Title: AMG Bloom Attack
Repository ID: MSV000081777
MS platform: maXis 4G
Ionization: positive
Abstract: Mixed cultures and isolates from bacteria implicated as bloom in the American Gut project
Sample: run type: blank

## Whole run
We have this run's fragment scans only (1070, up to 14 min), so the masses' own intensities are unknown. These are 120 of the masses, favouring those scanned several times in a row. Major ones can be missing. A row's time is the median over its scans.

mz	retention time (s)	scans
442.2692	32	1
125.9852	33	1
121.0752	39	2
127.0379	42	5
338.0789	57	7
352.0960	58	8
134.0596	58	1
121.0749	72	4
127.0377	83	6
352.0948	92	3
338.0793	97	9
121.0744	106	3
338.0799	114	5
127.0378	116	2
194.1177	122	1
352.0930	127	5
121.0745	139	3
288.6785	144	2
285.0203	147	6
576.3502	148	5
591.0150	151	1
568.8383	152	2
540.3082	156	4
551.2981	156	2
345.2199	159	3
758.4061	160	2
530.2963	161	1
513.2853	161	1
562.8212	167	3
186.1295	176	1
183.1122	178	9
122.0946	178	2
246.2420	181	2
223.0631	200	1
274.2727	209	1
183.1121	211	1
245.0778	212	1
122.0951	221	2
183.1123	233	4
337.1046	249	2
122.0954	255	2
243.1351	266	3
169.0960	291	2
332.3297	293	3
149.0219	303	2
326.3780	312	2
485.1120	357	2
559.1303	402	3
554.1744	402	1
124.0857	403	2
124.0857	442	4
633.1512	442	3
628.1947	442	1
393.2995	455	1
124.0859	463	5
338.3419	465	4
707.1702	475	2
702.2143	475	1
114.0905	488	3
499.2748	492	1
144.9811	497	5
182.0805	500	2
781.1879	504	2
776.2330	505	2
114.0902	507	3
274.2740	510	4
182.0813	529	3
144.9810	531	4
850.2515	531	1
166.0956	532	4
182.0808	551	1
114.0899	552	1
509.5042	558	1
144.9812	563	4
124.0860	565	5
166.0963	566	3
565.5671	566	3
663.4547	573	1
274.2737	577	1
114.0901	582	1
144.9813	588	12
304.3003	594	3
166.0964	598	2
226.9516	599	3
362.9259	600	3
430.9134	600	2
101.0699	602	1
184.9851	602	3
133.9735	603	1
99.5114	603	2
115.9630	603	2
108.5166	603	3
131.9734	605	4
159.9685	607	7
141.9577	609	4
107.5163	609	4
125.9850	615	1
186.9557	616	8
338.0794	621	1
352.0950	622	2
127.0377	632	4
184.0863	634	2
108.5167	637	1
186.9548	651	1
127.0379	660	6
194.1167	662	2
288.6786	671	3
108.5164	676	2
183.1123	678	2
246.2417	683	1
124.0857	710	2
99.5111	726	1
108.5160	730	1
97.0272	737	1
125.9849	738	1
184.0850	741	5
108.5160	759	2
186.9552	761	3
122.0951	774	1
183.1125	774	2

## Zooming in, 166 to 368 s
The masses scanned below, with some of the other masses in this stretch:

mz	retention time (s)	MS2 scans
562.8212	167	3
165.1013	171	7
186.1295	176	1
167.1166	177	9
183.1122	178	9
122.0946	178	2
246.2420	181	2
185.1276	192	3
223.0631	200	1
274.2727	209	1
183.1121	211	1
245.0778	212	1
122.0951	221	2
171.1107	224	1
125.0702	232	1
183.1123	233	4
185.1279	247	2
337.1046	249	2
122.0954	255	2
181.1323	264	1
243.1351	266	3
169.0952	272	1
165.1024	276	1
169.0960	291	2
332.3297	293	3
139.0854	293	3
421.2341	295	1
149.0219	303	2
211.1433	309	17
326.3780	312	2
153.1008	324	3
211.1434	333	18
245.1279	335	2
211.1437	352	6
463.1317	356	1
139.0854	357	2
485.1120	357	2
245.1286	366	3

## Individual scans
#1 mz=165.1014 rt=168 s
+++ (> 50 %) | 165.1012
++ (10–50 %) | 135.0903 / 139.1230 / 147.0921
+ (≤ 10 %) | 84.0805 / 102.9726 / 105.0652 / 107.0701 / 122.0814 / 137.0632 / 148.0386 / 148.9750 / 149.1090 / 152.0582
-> Precursor loses CH2O to 135.0903. Fragments with one fitting formula: 107.0701 C4H11O3+, 84.0805 C5H10N+.

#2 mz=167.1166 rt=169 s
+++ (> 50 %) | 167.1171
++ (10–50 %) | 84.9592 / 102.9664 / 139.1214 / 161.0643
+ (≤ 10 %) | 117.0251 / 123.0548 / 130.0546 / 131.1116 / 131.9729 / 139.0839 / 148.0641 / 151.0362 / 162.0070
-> Ion formula probably C9H15N2O+. A better scan would help confirm this.

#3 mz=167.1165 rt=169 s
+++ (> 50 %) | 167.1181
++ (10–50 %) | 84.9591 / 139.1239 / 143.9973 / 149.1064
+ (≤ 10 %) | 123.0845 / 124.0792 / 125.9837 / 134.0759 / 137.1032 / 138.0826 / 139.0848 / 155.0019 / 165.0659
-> Ion formula probably C9H15N2O+. A better scan would help confirm this.

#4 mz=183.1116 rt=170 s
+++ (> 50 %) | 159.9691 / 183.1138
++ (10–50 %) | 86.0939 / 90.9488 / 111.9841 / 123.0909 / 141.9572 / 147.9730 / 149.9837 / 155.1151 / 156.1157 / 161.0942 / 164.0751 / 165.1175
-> Precursor loses CO to 155.1151, C2H4O2 to 123.0909.

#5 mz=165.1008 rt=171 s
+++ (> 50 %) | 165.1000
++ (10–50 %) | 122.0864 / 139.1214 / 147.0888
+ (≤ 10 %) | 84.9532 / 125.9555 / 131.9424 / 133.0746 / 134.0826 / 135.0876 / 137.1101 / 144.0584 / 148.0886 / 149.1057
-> Precursor loses H2O to 147.0888, CH4O to 133.0746.

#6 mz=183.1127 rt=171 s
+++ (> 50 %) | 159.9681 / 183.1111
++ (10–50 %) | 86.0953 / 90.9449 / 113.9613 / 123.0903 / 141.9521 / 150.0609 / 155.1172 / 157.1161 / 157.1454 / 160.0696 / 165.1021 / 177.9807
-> Ion formula probably C9H15N2O2+. This spectrum alone may not be enough to confirm it.

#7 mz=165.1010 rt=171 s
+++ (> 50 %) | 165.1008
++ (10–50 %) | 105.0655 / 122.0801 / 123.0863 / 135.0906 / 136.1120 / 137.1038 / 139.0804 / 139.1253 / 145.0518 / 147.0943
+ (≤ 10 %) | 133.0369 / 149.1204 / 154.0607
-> Precursor loses CH2O to 135.0906.

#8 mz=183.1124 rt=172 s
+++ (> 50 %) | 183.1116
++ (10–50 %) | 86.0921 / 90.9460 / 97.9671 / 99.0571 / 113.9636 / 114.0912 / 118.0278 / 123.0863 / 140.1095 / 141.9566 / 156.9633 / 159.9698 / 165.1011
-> Ion formula probably C9H15N2O2+. This spectrum alone may not be enough to confirm it. Much of the strong signal is not assigned to this ion.

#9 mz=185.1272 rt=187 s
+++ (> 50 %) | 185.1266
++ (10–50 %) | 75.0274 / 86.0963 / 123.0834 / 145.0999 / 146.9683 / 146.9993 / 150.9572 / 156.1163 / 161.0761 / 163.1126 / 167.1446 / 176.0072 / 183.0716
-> Fragments with one fitting formula: 86.0963 C5H12N+.

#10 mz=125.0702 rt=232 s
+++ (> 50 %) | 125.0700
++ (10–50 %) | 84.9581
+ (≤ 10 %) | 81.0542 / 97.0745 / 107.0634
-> Ion formula C6H9N2O+; adduct and structure open. A better scan would help confirm this.

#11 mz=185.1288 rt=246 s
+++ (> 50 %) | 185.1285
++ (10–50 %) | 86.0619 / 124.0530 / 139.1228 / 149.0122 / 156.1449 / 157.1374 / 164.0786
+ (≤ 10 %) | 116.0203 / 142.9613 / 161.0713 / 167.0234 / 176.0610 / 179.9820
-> Ion formula C9H17N2O2+; adduct and structure open. A better scan would help confirm this.

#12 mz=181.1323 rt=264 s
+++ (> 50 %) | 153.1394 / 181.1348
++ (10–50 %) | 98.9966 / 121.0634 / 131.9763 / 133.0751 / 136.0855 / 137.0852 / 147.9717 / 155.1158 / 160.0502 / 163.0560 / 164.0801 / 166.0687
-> Tentative formulas, best first: C10H17N2O+, score 0.17. Fragments with one fitting formula: 153.1394 C9H17N2+.

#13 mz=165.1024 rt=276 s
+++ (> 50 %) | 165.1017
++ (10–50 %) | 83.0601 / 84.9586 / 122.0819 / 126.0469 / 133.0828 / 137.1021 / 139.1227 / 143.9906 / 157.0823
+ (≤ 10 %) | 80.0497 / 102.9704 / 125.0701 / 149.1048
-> Ion formula probably C9H13N2O+. A better scan would help confirm this. Much of the strong signal is not assigned to this ion.

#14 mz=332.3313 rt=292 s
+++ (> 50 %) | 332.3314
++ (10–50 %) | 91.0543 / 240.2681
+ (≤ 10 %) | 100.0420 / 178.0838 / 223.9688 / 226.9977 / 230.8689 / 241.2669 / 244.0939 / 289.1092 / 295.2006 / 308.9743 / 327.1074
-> [M]+ of C23H42N; a weak lead is Benzyl-dimethyl-tetradecylammonium, CCCCCCCCCCCCCC[N+](C)(C)Cc1ccccc1 or something close to it.

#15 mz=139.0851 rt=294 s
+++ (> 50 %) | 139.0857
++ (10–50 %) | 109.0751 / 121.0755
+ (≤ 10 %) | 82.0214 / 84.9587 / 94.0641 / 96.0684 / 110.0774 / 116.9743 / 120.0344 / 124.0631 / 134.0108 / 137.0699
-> Ion C7H11N2O+, likely [M+H]+ of C7H10N2O; structure open.
Peak formulas, by exact mass:
m/z 139.0857 C7H11N2O+ precursor
m/z 121.0755 C7H9N2+ (H2O lost)
m/z 109.0751 C6H9N2+ (CH2O lost)
m/z 94.0641 C6H8N+ (CH3NO lost)
Candidates for C7H10N2O [M+H]+, with the chance of each:
2-(3-methylpyrazin-2-yl)ethanol, Cc1nccnc1CCO: 0.22
2-(6-methylpyrazin-2-yl)ethanol, Cc1cncc(CCO)n1: 0.21
2-(5-methylpyrazin-2-yl)ethanol, Cc1cnc(CCO)cn1: 0.05
3-(2-methyl-1H-imidazol-5-yl)prop-2-en-1-ol, Cc1ncc(C=CCO)[nH]1: 0.03
none of these: 0.49

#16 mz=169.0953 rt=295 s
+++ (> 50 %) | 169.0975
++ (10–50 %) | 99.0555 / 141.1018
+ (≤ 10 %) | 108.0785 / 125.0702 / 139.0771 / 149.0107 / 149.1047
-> Ion C8H13N2O2+, likely [M+H]+ of C8H12N2O2; structure open. A better scan would help confirm this.
Peak formulas, by exact mass:
m/z 169.0975 C8H13N2O2+ precursor
m/z 141.1018 C7H13N2O+ (CO lost)
m/z 125.0702 C6H9N2O+ (C2H4O lost)
m/z 99.0555 C4H7N2O+ (C4H6O lost)
Candidates for C8H12N2O2 [M+H]+, with the chance of each:
Cyclo(-Ala-Pro), CC1N=C(O)C2CCCN2C1=O: 0.22
3-methyl-1-prop-2-enoylpiperazin-2-one, C=CC(=O)N1CCNC(C)C1=O: 0.06
CCN1C(=O)CN2C(=O)CCC12: 0.03
none of these: 0.69

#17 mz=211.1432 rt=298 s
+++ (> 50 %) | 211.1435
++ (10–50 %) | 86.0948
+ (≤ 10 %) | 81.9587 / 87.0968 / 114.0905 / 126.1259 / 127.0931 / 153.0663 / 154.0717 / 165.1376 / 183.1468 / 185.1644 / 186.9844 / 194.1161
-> Ion formula probably C11H19N2O2+. Likely class: Carboxylic acids and derivatives.
Peak formulas, by exact mass:
m/z 211.1435 C11H19N2O2+ precursor
m/z 194.1161 C11H16NO2+ (NH3 lost)
m/z 183.1468 C10H19N2O+ (CO lost)
m/z 165.1376 C10H17N2+ (CH2O2 lost)
m/z 153.0663 C7H9N2O2+ (C4H10 lost)
m/z 126.1259 C8H16N+ (C3H3NO2 lost)
m/z 114.0905 C6H12NO+ (C5H7NO lost)
m/z 86.0948 C5H12N+
Candidates for C11H18N2O2 [M+H]+, with the chance of each:
Cyclo(proline-leucine), CC(C)CC1NC(=O)C2CCCN2C1=O: 0.34
CCCCC1NC(=O)C2CCCN2C1=O: 0.07
none of these: 0.59

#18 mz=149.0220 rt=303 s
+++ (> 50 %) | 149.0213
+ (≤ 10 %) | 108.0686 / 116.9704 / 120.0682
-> Ion formula probably C8H5O3+. May be an in-source fragment.

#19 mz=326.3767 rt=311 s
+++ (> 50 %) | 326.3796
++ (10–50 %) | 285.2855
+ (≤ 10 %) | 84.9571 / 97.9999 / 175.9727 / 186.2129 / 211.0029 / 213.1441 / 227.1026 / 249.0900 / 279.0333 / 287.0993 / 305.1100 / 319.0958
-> Ion formula probably C22H48N+. A better scan would help confirm this.

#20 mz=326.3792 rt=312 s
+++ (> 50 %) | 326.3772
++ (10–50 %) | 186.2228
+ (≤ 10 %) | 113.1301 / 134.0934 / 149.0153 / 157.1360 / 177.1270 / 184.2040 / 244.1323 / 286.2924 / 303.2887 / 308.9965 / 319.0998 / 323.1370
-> [M]+ of C22H48N; a weak lead is Didecyl-dimethylammonium, CCCCCCCCCC[N+](C)(C)CCCCCCCCCC or something close to it.

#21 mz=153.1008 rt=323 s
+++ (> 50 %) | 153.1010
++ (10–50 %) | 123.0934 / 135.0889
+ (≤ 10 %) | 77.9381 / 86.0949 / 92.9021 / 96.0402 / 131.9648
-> Ion formula C8H13N2O+; adduct and structure open. A better scan would help confirm this.

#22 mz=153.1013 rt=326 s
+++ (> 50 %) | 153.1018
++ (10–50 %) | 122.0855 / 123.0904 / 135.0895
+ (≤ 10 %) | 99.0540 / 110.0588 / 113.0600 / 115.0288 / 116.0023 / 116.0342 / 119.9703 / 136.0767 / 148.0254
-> Ion formula probably C8H13N2O+. A better scan would help confirm this.

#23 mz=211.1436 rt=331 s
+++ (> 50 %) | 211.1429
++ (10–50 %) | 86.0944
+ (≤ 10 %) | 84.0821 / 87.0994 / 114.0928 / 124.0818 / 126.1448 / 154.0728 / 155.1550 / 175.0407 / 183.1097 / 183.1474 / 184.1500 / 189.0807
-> Ion formula probably C11H19N2O2+.

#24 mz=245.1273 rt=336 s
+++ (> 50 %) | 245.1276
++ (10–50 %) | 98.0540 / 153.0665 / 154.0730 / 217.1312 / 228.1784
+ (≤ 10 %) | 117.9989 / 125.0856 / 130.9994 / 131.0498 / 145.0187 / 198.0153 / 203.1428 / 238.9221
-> Ion formula probably C14H17N2O2+. A better scan would help confirm this.

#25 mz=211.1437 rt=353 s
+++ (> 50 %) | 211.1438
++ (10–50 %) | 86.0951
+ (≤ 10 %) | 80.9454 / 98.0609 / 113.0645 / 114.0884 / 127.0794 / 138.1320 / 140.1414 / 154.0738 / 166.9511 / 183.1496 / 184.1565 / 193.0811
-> [M+H]+ of C11H18N2O2; a weak lead is Cyclo(proline-leucine), CC(C)CC1NC(=O)C2CCCN2C1=O or something close to it. Likely class: Carboxylic acids and derivatives.
Peak formulas, by exact mass:
m/z 211.1438 C11H19N2O2+ precursor
m/z 183.1496 C10H19N2O+ (CO lost)
m/z 140.1414 C9H18N+ (C2HNO2 lost)
m/z 98.0609 C5H8NO+
m/z 86.0951 C5H12N+

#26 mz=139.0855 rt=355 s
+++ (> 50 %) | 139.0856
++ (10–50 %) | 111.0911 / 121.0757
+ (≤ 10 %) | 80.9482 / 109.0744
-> Ion C7H11N2O+, likely [M+H]+ of C7H10N2O; structure open.
Peak formulas, by exact mass:
m/z 139.0856 C7H11N2O+ precursor
m/z 121.0757 C7H9N2+ (H2O lost)
m/z 111.0911 C6H11N2+ (CO lost)
m/z 109.0744 C6H9N2+ (CH2O lost)
Candidates for C7H10N2O [M+H]+, with the chance of each:
2-[(E)-but-2-enyl]-1,4-dihydroimidazol-5-one, CC=CCC1=NCC(=O)N1: 0.37
3-(2-methyl-1H-imidazol-5-yl)prop-2-en-1-ol, Cc1ncc(C=CCO)[nH]1: 0.08
1,7-diazaspiro[4.4]non-8-en-6-one, O=C1NC=CC12CCCN2: 0.06
none of these: 0.49

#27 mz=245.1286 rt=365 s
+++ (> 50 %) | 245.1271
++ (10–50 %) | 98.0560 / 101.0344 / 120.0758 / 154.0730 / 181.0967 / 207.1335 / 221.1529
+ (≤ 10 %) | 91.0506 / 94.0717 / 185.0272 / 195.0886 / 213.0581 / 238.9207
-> Ion formula probably C14H17N2O2+.

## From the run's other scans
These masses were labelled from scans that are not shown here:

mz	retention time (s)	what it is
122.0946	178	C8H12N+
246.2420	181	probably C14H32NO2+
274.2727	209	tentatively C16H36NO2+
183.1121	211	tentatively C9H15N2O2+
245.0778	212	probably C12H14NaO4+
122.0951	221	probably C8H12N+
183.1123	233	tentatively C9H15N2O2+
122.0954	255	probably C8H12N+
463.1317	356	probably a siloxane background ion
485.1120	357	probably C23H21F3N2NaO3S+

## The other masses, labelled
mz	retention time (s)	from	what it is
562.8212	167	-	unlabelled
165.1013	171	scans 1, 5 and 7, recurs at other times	unlabelled (perhaps background, or a peak's tail)
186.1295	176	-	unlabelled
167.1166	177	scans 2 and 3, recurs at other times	tentatively C9H15N2O+ (perhaps background, or a peak's tail)
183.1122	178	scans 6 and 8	tentatively C9H15N2O2+
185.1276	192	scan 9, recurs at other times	unlabelled (perhaps background, or a peak's tail)
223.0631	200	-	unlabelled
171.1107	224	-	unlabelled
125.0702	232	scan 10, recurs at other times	probably C6H9N2O+ (perhaps background, or a peak's tail)
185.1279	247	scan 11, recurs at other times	probably C9H17N2O2+ (perhaps background, or a peak's tail)
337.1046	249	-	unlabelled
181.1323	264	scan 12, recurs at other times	unlabelled (perhaps background, or a peak's tail)
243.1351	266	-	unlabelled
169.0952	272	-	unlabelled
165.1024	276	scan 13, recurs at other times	tentatively C9H13N2O+ (the spectrum may be mixed) (perhaps background, or a peak's tail)
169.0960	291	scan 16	probably C8H12N2O2 [M+H]+
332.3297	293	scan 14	tentatively Benzyl-dimethyl-tetradecylammonium or an isomer, C23H42N [M]+, usually a lab contaminant
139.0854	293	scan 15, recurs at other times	probably C7H10N2O [M+H]+ (perhaps background, or a peak's tail)
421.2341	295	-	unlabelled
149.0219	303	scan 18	tentatively C8H5O3+
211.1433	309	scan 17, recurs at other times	tentatively C11H19N2O2+ (perhaps background, or a peak's tail)
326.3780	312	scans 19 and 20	tentatively Didecyl-dimethylammonium or an isomer, C22H48N [M]+, usually a lab contaminant
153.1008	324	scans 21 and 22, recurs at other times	probably C8H13N2O+ (perhaps background, or a peak's tail)
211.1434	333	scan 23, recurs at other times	tentatively C11H19N2O2+ (perhaps background, or a peak's tail)
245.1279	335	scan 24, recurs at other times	tentatively C14H17N2O2+ (perhaps background, or a peak's tail)
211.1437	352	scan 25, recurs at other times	tentatively Cyclo(proline-leucine) or an isomer, C11H18N2O2 [M+H]+ (perhaps background, or a peak's tail)
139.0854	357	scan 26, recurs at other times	probably C7H10N2O [M+H]+ (perhaps background, or a peak's tail)
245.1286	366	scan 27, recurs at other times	tentatively C14H17N2O2+ (perhaps background, or a peak's tail)